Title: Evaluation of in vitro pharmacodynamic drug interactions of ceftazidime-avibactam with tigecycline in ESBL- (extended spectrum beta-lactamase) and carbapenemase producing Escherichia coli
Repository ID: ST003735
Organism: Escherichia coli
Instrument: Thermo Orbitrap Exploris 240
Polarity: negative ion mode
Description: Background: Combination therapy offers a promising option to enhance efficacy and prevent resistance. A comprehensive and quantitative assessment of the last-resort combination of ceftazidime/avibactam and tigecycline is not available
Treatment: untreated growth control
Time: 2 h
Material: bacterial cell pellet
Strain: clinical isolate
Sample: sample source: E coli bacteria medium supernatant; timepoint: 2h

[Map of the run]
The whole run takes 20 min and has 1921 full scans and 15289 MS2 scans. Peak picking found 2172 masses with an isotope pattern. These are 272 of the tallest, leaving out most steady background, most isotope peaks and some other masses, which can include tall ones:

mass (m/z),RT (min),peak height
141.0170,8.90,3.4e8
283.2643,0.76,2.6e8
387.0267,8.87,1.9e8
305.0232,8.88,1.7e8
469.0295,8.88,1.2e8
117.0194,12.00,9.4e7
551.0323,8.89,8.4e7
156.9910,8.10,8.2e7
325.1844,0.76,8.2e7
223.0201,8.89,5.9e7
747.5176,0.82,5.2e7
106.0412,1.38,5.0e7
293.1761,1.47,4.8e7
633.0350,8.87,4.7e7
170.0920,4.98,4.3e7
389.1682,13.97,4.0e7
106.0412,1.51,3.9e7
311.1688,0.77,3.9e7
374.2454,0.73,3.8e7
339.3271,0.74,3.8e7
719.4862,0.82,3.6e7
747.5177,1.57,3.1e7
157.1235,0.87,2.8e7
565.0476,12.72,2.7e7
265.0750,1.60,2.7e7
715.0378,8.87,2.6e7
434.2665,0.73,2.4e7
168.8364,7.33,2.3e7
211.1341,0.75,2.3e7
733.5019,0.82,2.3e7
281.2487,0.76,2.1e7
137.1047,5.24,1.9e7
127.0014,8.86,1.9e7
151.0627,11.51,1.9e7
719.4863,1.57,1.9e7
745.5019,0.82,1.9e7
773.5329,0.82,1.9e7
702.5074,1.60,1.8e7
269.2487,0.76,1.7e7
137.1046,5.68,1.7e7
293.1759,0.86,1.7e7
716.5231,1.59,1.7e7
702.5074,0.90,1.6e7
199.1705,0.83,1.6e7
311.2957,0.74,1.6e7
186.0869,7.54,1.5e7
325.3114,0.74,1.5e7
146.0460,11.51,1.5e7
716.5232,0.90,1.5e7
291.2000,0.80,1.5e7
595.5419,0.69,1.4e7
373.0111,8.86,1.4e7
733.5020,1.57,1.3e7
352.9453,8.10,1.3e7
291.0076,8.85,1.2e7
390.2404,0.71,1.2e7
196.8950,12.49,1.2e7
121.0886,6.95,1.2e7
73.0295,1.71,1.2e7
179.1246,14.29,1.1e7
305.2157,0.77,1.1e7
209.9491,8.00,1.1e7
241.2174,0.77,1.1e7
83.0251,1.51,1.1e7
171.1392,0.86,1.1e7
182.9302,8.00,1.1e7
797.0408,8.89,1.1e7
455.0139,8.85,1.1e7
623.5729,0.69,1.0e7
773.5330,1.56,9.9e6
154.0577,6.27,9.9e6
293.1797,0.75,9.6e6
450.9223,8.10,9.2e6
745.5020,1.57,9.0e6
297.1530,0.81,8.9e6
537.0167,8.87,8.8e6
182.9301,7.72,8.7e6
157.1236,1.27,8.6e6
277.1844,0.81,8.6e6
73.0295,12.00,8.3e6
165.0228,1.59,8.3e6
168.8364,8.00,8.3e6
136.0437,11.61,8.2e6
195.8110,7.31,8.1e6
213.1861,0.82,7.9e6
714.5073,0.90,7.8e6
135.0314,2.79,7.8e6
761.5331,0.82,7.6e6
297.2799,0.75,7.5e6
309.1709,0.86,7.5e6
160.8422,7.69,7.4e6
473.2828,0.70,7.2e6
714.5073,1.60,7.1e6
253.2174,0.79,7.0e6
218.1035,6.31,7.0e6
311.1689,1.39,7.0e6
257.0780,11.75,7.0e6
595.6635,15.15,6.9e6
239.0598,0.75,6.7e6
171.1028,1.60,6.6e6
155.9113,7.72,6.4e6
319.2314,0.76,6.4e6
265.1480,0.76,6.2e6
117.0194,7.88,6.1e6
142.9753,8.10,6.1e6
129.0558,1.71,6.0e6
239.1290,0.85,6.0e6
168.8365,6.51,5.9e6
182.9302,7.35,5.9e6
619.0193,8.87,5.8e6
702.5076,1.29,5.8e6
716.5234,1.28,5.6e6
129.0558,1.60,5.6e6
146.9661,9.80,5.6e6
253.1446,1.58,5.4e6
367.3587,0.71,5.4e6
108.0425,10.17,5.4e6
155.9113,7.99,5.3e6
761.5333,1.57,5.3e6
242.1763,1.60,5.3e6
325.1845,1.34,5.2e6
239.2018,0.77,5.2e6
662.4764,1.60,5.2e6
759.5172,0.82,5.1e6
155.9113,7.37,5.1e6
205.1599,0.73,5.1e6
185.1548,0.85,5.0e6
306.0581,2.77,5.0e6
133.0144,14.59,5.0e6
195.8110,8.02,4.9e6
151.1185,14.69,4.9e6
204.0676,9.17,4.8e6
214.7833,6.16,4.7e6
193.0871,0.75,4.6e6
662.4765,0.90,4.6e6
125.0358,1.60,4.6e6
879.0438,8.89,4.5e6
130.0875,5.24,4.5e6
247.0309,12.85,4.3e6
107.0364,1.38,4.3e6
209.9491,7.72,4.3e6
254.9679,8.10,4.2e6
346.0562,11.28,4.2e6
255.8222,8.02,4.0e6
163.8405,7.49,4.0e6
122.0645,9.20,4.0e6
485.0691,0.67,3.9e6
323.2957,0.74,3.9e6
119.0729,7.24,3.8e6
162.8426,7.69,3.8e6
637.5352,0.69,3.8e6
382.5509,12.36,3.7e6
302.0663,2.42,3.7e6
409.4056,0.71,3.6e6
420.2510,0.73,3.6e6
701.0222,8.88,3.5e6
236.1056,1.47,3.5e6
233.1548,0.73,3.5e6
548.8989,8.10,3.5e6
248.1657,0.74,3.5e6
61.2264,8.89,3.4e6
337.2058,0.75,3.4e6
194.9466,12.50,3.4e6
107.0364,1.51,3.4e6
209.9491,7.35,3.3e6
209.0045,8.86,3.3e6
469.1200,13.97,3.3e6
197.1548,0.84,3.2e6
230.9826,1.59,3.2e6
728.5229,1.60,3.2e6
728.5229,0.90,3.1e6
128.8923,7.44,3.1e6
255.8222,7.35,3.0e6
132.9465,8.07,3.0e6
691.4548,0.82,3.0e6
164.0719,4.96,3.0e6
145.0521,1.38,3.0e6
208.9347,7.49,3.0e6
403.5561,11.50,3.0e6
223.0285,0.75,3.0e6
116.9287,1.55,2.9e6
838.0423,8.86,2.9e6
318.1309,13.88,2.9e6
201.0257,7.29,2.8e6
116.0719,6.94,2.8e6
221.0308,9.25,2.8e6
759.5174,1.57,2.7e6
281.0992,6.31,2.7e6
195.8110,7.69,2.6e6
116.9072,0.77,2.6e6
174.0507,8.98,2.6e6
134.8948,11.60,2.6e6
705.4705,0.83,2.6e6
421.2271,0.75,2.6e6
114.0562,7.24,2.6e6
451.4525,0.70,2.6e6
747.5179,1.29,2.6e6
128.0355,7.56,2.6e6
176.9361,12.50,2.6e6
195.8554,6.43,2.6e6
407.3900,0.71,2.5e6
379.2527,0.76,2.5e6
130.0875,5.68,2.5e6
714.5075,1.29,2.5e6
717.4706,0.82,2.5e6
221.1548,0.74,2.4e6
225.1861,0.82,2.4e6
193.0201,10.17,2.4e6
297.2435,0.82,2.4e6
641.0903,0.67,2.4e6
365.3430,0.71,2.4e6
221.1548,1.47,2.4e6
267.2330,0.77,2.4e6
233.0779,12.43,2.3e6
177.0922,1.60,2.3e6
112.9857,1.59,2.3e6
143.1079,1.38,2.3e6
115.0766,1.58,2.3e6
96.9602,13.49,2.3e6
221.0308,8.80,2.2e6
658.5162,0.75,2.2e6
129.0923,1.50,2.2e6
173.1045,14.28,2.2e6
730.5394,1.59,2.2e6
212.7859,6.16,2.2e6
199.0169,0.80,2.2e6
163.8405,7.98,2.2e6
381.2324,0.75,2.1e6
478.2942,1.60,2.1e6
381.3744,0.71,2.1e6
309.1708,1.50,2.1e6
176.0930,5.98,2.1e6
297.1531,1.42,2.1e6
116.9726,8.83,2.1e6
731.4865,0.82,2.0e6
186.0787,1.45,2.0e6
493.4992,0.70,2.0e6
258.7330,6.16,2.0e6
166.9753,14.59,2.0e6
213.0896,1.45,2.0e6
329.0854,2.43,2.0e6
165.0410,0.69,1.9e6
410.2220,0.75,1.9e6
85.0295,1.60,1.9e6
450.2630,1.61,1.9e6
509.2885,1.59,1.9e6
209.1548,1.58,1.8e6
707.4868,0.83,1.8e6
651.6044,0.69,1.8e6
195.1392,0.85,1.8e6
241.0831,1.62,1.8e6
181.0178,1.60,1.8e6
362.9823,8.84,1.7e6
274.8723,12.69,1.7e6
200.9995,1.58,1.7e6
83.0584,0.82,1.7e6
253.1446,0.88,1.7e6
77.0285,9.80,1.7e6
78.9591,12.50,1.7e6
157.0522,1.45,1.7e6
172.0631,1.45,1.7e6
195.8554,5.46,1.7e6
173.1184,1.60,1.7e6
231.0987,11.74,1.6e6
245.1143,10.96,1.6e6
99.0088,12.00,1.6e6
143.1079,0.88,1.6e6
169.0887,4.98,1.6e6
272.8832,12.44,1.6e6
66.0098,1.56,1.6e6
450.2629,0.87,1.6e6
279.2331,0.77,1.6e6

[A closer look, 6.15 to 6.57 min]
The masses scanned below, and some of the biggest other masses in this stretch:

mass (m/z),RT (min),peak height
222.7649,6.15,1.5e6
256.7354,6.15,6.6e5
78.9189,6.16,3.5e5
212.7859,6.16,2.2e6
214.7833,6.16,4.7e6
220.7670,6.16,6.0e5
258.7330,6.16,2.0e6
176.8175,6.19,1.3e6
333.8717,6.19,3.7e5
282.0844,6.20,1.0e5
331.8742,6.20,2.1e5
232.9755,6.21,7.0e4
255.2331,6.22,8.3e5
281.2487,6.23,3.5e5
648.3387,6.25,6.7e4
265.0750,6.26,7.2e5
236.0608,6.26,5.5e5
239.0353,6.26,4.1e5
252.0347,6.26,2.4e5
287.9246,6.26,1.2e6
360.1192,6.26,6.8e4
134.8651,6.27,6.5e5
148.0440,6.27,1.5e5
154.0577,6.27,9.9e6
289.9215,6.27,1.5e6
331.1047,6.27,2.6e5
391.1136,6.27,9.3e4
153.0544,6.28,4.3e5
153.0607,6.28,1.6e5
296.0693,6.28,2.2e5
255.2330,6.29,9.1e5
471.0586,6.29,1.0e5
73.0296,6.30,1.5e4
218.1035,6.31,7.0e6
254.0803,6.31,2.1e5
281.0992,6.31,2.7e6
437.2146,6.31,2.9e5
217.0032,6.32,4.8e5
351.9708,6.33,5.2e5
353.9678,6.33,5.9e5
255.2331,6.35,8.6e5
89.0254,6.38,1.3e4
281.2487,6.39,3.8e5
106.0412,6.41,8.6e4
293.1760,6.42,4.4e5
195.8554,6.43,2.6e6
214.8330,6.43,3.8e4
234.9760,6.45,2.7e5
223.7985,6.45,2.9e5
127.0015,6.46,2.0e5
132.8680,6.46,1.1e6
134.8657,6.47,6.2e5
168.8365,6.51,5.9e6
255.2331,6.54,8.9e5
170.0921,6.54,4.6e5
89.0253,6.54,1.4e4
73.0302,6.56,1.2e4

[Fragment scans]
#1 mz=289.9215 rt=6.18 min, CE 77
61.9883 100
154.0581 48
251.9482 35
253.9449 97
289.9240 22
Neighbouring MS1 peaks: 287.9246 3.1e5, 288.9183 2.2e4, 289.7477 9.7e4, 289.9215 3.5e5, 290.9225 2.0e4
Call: Reads as inorganic or metal-containing ion. This scan alone may not settle the call. (p = 0.78)

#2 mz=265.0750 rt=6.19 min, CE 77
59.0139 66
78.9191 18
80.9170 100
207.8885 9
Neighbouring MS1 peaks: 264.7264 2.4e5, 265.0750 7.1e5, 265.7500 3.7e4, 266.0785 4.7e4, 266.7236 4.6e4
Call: Best ion formula, uncertain: C10H17O6S-. This scan alone may not settle the call. Much of the strong signal is not assigned to this ion.

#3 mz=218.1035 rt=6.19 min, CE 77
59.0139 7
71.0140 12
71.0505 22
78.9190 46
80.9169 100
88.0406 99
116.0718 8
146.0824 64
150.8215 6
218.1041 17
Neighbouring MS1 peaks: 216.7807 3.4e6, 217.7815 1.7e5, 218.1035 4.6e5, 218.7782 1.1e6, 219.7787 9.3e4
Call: [M-H]- of C9H17NO5, probably pantothenic acid, CC(C)(CO)C(O)C(=O)NCCC(=O)O. (p = 0.75).
Candidates for C9H17NO5 [M-H]-, with the chance of each:
  pantothenic acid, CC(C)(CO)C(O)C(=O)NCCC(=O)O 0.75
  CC(C)(CO)C(O)C(=O)OCCC(N)=O 0.06
  other 0.19
Annotated peaks:
  59.0139 = C2H3O2- acetate or sugar cross-ring ion
  71.0140 = C3H3O2-
  71.0505 = C4H7O- from *C(C)(C)CO
  88.0406 = C3H6NO2-
  116.0718 = C5H10NO2-
  146.0824 = C6H12NO3- from *NC(=O)C(O)C(C)(C)CO
  218.1041 = C9H16NO5- (precursor)

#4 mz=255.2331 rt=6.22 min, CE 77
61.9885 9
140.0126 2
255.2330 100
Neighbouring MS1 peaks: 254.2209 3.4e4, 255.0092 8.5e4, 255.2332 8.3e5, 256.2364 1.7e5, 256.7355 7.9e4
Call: The ion is C16H31O2-. This scan alone may not settle the call.

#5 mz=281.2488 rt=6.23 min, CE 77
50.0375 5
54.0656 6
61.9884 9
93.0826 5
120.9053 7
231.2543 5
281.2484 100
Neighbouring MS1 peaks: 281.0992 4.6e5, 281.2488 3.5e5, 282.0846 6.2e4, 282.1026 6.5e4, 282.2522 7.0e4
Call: Best ion formula, uncertain: C18H33O2-. The spectrum may be mixed.

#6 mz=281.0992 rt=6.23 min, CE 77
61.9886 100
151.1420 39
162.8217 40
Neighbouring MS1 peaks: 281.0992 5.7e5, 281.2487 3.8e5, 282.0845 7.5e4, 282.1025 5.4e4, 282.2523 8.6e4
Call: Appears at about the same time as scan 3, and the two masses fit one molecule, C9H17NO5, as [M-H]- there and [M+NO3]- here. So this ion is probably C9H17N2O8-.

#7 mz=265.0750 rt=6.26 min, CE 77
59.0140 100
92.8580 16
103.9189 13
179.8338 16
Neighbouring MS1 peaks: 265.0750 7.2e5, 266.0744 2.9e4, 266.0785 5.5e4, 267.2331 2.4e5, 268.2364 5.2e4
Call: Best ion formula, uncertain: C10H17O6S-. (p = 0.64).
Annotated peaks:
  59.0140 = C2H3O2-

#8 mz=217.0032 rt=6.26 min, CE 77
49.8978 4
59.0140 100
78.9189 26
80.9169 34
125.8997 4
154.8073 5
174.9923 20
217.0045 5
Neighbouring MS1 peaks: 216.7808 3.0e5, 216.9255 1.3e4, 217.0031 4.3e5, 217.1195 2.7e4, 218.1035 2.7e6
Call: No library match. No formula scored well. Precursor loses C2H2O to 174.9923.

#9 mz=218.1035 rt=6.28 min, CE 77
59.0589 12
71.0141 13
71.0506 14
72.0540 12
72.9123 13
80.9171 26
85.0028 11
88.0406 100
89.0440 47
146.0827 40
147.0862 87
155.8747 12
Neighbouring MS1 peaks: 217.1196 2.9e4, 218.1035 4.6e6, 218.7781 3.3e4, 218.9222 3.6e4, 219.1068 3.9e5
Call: [M-H]- of C9H17NO5, probably pantothenic acid, CC(C)(CO)C(O)C(=O)NCCC(=O)O. Much of the strong signal is not assigned to this ion.

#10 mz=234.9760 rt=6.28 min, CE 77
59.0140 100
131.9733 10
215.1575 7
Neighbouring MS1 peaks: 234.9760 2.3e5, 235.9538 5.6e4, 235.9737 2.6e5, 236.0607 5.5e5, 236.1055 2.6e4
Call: Reads as inorganic or metal-containing ion. This scan alone may not settle the call. (p = 0.78)

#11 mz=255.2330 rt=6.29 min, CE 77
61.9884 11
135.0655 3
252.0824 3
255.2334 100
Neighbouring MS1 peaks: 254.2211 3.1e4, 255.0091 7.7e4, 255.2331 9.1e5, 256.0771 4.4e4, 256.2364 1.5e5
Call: The ion is C16H31O2-.

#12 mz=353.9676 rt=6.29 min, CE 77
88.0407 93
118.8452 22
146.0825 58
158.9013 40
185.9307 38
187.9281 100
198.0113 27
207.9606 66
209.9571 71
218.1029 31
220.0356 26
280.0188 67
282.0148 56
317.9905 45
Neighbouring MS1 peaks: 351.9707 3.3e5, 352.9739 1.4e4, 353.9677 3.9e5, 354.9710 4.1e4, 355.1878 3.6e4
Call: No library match. No formula scored well. Precursor loses HCl to 317.9905.

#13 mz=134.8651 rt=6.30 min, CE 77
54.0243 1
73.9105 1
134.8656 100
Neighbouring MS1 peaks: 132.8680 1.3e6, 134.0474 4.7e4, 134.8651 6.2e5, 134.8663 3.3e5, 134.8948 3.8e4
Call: Reads as inorganic or metal-containing ion. This scan alone may not settle the call. (p = 0.78)

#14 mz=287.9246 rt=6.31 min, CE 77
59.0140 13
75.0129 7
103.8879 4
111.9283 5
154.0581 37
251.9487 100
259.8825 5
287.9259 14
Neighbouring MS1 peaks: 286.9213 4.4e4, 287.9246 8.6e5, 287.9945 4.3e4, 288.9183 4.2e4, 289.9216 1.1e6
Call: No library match. No formula scored well. Precursor loses HCl to 251.9487.

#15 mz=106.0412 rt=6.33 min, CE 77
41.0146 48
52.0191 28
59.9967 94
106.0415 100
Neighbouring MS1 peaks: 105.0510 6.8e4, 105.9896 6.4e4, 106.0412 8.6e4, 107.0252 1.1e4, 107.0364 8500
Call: Best ion formula, uncertain: C5H4N3-. This scan alone may not settle the call.

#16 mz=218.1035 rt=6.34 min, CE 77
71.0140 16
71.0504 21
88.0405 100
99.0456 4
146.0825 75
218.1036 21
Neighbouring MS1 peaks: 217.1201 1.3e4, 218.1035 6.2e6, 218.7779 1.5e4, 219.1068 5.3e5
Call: [M-H]- of pantothenic acid (C9H17NO5); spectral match. OC(=O)CCNC(=O)C(O)C(C)(C)CO.
Annotated peaks:
  71.0140 = C3H3O2-
  71.0504 = C4H7O- from *C(C)(C)CO
  88.0405 = C3H6NO2-
  99.0456 = C5H7O2-
  146.0825 = C6H12NO3- from *NC(=O)C(O)C(C)(C)CO
  218.1036 = C9H16NO5- (precursor)

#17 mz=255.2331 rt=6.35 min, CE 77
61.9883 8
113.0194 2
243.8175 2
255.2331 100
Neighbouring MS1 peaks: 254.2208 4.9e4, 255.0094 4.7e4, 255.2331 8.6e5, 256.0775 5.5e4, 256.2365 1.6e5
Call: Best ion formula, uncertain: C16H31O2-.

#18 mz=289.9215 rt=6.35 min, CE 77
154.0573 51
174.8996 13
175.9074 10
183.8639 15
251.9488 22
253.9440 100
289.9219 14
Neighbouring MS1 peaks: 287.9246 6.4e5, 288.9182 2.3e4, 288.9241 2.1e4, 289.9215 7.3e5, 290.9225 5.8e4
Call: Reads as inorganic or metal-containing ion. (p = 0.80)

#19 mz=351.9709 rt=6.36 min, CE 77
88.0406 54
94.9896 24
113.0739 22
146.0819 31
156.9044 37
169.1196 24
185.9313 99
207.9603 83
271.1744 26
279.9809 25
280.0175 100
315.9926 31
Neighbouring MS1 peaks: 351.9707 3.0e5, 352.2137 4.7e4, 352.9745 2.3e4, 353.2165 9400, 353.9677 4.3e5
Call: Reads as inorganic or metal-containing ion. This scan alone may not settle the call. (p = 0.78)

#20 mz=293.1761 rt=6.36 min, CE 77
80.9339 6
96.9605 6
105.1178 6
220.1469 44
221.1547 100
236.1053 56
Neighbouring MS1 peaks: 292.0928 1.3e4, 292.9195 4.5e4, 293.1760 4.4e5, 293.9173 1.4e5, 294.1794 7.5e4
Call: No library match. Tentative formulas, best first: C17H25O4-, score 0.89.

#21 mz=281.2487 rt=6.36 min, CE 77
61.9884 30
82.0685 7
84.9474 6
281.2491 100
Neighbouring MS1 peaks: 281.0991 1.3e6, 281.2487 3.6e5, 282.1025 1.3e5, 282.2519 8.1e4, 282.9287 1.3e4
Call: The ion is C18H33O2-. The spectrum may be mixed.

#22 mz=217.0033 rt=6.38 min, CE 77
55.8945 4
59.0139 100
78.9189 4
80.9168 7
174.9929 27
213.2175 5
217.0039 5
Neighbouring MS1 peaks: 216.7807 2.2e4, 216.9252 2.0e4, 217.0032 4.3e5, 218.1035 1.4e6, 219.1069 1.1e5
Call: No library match. Tentative formulas, best first: C4H11O6P2-, score 0.41; C5H5N4O4S-, score 0.12. Precursor loses C2H2O to 174.9929.

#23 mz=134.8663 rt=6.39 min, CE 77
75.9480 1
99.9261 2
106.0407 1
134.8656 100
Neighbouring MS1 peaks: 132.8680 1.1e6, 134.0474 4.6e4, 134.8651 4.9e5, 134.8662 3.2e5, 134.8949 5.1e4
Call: Reads as inorganic or metal-containing ion. This scan alone may not settle the call. (p = 0.78)

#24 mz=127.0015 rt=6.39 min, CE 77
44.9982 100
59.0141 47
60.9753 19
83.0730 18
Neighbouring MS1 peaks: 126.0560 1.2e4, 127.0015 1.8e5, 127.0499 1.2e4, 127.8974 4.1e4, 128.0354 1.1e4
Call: Reads as salt cluster ion (C3H4O4Na-). (p = 0.97)

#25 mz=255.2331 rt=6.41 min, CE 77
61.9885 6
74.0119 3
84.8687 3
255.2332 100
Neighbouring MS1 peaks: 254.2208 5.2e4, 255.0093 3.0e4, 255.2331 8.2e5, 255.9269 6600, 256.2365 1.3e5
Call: Best ion formula, uncertain: C16H31O2-.

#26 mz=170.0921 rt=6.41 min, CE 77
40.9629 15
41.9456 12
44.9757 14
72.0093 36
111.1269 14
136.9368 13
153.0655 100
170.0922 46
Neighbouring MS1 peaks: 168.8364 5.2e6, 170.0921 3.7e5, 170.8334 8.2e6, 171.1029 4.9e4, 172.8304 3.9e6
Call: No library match. No formula scored well. Precursor loses NH3 to 153.0655.

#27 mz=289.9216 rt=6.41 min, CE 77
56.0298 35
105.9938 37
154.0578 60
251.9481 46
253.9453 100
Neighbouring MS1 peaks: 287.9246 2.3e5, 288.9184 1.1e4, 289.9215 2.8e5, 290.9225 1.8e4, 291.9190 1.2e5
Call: Reads as inorganic or metal-containing ion. This scan alone may not settle the call. (p = 0.78)

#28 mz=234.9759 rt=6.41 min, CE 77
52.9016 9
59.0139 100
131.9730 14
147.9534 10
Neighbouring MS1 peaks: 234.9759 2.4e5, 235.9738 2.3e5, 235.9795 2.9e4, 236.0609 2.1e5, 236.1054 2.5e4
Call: Reads as inorganic or metal-containing ion. This scan alone may not settle the call. (p = 0.78)

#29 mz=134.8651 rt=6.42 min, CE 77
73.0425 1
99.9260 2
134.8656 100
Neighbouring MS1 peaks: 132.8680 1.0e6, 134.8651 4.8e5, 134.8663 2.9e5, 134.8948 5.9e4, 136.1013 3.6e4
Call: Reads as inorganic or metal-containing ion. This scan alone may not settle the call. (p = 0.78)

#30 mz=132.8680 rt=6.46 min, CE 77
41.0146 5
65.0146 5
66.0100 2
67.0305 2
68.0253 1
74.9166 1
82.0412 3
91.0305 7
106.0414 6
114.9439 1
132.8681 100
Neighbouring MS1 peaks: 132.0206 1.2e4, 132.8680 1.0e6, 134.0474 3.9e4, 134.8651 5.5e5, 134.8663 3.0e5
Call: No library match. No formula scored well.

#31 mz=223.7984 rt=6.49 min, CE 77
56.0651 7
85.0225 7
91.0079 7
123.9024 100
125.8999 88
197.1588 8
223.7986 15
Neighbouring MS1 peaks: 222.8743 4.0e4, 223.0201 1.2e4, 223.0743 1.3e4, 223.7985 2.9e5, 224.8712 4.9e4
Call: Reads as inorganic or metal-containing ion. This scan alone may not settle the call. (p = 0.78)

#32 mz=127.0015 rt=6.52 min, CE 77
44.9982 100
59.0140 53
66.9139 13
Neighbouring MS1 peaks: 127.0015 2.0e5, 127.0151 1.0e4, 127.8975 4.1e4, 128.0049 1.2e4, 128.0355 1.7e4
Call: Reads as salt cluster ion (C3H4O4Na-). This scan alone may not settle the call. (p = 0.95)

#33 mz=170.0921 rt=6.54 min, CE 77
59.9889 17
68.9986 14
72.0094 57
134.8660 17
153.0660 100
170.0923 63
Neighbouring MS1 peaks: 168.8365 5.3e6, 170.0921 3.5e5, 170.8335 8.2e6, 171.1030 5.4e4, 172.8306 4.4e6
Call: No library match. No formula scored well. Precursor loses NH3 to 153.0660.

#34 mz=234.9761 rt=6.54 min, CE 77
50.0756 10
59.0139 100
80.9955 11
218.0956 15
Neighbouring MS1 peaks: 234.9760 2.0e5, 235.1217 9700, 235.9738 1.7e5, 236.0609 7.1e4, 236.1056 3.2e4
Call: Reads as inorganic or metal-containing ion. This scan alone may not settle the call. (p = 0.78)

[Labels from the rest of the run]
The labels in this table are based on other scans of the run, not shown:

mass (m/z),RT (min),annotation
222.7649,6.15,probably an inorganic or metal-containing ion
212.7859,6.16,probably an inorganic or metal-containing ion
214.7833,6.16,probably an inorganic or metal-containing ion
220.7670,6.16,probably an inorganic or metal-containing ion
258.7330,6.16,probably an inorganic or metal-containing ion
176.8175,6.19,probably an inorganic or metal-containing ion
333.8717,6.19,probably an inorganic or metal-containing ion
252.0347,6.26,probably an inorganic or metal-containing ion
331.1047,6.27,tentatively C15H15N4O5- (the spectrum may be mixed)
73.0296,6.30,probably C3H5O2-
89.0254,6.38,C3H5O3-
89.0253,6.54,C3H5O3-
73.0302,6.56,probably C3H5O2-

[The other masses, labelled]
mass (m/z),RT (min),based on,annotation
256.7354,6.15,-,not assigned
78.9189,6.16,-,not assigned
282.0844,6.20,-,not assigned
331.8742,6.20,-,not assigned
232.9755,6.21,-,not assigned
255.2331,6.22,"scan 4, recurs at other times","probably C16H31O2- (perhaps background, or a peak's tail)"
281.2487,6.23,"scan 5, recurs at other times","tentatively C18H33O2- (the spectrum may be mixed) (perhaps background, or a peak's tail)"
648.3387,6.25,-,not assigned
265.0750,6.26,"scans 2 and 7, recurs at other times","tentatively C10H17O6S- (the spectrum may be mixed) (perhaps background, or a peak's tail)"
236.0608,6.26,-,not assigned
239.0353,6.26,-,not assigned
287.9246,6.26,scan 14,not assigned
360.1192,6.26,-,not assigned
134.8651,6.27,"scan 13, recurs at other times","probably an inorganic or metal-containing ion (perhaps background, or a peak's tail)"
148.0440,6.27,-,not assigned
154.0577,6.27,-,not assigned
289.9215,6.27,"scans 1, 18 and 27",probably an inorganic or metal-containing ion
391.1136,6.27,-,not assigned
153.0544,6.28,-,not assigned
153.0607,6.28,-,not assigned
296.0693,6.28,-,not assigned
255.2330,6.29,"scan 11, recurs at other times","probably C16H31O2- (perhaps background, or a peak's tail)"
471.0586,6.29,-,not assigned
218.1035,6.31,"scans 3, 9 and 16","likely pantothenic acid, C9H17NO5 [M-H]-"
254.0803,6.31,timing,probably [M+Cl]- of the molecule that gives 218.1035 (likely pantothenic acid)
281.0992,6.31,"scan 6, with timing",probably [M+NO3]- of the molecule that gives 218.1035 (likely pantothenic acid)
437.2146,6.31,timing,probably [2M-H]- of the molecule that gives 218.1035 (likely pantothenic acid)
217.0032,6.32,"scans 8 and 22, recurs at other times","not assigned (perhaps background, or a peak's tail)"
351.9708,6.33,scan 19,probably an inorganic or metal-containing ion
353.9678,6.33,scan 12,not assigned
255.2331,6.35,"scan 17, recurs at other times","tentatively C16H31O2- (perhaps background, or a peak's tail)"
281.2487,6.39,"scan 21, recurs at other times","probably C18H33O2- (the spectrum may be mixed) (perhaps background, or a peak's tail)"
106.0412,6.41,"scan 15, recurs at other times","tentatively C5H4N3- (perhaps background, or a peak's tail)"
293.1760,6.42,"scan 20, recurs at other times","not assigned (perhaps background, or a peak's tail)"
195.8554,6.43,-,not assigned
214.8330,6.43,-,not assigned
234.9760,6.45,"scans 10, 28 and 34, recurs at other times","probably an inorganic or metal-containing ion (perhaps background, or a peak's tail)"
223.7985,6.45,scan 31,probably an inorganic or metal-containing ion
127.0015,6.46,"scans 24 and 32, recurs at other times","probably a salt cluster ion (perhaps background, or a peak's tail)"
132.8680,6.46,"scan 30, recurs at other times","not assigned (perhaps background, or a peak's tail)"
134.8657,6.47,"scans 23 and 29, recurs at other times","probably an inorganic or metal-containing ion (perhaps background, or a peak's tail)"
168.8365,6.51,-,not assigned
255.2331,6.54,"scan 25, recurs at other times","tentatively C16H31O2- (perhaps background, or a peak's tail)"
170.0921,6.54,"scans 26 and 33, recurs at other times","not assigned (perhaps background, or a peak's tail)"

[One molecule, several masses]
- At 6.31 min, 4 masses probably come from one molecule, likely pantothenic acid (C9H17NO5): 218.1035 [M-H]-, 254.0803 [M+Cl]-, 281.0992 [M+NO3]- and 437.2146 [2M-H]-.